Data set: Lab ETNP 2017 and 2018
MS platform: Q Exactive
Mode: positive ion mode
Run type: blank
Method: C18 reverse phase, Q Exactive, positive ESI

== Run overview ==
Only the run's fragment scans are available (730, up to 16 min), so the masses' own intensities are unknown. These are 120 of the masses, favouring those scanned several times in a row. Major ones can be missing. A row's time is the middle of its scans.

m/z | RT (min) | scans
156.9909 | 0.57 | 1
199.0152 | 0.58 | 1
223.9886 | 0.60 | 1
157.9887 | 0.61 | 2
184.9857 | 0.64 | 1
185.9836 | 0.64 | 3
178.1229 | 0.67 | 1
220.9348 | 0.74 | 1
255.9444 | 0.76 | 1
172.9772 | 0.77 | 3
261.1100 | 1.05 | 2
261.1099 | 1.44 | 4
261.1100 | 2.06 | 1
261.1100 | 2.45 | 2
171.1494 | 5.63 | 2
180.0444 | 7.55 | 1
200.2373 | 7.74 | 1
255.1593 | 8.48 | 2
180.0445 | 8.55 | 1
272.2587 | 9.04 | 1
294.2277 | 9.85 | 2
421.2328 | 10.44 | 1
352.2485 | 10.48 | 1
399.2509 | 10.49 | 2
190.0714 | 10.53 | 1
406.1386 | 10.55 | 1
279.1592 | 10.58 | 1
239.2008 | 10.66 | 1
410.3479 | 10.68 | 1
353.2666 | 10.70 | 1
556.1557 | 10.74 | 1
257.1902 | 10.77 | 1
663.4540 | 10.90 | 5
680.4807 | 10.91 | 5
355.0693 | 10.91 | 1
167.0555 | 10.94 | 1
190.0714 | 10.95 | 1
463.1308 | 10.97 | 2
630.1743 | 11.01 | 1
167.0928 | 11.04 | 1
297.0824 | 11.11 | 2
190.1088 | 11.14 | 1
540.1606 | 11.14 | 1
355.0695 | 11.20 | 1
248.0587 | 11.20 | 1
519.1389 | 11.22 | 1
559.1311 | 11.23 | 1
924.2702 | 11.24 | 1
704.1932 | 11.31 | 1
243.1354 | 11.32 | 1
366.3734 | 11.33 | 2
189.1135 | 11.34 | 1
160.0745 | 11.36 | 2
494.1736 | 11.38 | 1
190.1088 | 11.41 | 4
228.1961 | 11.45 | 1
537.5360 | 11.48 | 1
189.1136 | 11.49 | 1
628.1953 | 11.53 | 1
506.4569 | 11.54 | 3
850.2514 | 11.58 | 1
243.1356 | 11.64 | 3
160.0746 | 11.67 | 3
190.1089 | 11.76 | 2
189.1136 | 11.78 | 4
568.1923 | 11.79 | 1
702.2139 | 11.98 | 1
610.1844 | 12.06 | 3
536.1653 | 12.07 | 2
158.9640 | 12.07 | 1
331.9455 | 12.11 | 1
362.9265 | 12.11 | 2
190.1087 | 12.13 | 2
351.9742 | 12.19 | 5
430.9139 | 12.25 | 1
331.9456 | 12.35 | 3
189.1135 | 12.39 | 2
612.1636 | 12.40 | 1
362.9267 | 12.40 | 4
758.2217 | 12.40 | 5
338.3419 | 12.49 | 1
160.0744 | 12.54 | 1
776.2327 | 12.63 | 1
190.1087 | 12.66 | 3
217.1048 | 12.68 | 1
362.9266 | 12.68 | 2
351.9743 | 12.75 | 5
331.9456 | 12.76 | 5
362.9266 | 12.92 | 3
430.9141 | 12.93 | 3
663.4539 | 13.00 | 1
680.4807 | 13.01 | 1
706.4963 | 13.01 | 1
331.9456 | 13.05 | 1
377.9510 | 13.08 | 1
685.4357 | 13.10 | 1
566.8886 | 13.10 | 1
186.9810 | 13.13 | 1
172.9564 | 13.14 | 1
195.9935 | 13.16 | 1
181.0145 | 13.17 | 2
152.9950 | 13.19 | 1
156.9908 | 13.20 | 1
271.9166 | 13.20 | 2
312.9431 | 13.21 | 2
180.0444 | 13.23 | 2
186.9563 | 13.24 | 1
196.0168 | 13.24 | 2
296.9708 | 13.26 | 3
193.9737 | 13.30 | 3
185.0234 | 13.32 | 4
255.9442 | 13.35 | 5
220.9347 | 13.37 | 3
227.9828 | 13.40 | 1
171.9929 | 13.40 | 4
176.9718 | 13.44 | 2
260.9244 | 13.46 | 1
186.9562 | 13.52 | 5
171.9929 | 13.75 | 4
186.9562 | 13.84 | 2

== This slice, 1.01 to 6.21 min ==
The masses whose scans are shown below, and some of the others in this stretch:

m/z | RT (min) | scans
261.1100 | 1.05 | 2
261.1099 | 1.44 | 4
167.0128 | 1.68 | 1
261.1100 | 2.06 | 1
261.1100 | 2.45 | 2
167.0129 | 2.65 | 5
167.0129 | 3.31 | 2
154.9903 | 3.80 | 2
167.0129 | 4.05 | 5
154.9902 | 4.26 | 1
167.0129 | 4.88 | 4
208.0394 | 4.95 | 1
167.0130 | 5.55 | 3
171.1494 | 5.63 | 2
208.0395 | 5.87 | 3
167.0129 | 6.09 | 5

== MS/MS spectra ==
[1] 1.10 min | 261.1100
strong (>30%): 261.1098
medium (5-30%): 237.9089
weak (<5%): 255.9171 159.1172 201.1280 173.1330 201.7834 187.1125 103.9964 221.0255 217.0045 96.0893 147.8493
No formula scored well. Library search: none.

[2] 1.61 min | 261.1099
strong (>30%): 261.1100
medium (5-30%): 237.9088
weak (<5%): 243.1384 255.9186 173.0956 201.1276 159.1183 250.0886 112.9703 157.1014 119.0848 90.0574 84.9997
Best ion formula, uncertain: C13H18NaO4+. This scan alone may not settle the call.

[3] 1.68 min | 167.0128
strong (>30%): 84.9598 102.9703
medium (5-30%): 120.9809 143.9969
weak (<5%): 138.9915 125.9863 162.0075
Likely inorganic or metal-containing ion. Estimated probability 0.80.

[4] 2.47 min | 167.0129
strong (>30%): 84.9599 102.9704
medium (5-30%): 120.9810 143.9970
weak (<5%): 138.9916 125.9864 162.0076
Likely inorganic or metal-containing ion. Estimated probability 0.80.

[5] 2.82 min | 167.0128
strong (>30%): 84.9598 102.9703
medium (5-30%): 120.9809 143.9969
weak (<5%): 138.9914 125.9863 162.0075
Likely inorganic or metal-containing ion. Estimated probability 0.80.

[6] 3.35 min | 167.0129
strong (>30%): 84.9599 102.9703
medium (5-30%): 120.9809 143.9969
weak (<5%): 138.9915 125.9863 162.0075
Likely inorganic or metal-containing ion. Estimated probability 0.80.

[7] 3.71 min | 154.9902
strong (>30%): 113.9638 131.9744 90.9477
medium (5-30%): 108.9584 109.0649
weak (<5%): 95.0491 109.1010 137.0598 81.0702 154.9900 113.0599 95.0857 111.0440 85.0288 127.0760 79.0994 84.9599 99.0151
Probably not a sample metabolite as such: iron adduct ion, FeC4H7N2O+. Estimated probability 0.92.

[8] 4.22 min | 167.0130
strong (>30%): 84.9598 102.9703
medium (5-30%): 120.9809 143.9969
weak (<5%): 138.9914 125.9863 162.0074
Likely inorganic or metal-containing ion. Estimated probability 0.80.

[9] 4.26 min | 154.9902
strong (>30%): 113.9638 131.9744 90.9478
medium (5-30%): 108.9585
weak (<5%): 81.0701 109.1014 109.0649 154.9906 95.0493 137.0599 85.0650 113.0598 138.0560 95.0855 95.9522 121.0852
Probably not a sample metabolite as such: iron adduct ion, FeC4H7N2O+. Estimated probability 0.92.

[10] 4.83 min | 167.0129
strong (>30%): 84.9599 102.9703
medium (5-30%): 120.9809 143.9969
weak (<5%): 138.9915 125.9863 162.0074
Likely inorganic or metal-containing ion. Estimated probability 0.80.

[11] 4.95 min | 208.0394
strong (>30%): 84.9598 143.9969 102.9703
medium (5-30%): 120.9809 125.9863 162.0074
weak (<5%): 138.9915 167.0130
Probably not a sample metabolite as such: calcium adduct ion, CaC7H10N3O2+. Estimated probability 0.80.

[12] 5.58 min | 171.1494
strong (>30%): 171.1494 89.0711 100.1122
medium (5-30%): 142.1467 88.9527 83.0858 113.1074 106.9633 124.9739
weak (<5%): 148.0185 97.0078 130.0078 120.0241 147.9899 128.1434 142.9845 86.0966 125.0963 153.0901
Likely formula C9H18N2O ([M+H]+, ion C9H19N2O+). Estimated probability 0.89.
Assigned peaks: 83.0858 C6H11+ loss of C3H8N2O; 89.0711 C3H9N2O+ loss of C6H10; 100.1122 C6H14N+ loss of C3H5NO; 113.1074 C6H13N2+ loss of C3H6O; 171.1494 C9H19N2O+ precursor
Chance of each structure for C9H18N2O [M+H]+: 2-amino-N-cyclohexylpropanamide, CC(N)C(=O)NC1CCCCC1 (0.08); 2-(methylamino)-N-(1-methylcyclopentyl)acetamide, CNCC(=O)NC1(C)CCCC1 (0.04); 1-Cyclohexyl-3-ethylurea, CCNC(=O)NC1CCCCC1 (0.04); other (0.84)

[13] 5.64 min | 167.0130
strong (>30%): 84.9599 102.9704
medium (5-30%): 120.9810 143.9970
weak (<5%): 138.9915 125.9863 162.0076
Likely inorganic or metal-containing ion. Estimated probability 0.80.

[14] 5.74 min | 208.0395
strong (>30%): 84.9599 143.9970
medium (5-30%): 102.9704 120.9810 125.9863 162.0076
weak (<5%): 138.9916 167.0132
Probably not a sample metabolite as such: calcium adduct ion, CaC7H10N3O2+. Estimated probability 0.80.

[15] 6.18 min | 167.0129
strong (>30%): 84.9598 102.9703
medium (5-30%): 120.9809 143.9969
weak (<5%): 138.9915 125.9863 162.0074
Likely inorganic or metal-containing ion. Estimated probability 0.80.

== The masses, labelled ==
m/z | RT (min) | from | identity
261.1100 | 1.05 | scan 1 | unknown
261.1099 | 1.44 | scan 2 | tentatively C13H18NaO4+
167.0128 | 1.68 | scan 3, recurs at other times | probably an inorganic or metal-containing ion (perhaps background, or a peak's tail)
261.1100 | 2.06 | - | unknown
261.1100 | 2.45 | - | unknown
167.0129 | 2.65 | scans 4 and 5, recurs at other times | probably an inorganic or metal-containing ion (perhaps background, or a peak's tail)
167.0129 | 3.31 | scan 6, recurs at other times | probably an inorganic or metal-containing ion (perhaps background, or a peak's tail)
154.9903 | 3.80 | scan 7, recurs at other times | probably an iron adduct ion (perhaps background, or a peak's tail)
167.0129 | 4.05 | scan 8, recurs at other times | probably an inorganic or metal-containing ion (perhaps background, or a peak's tail)
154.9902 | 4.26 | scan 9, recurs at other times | probably an iron adduct ion (perhaps background, or a peak's tail)
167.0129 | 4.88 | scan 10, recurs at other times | probably an inorganic or metal-containing ion (perhaps background, or a peak's tail)
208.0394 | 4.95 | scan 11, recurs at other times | probably a calcium adduct ion (perhaps background, or a peak's tail)
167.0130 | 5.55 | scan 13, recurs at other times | probably an inorganic or metal-containing ion (perhaps background, or a peak's tail)
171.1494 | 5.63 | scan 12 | probably C9H18N2O [M+H]+
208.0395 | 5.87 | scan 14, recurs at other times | probably a calcium adduct ion (perhaps background, or a peak's tail)
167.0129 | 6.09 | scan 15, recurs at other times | probably an inorganic or metal-containing ion (perhaps background, or a peak's tail)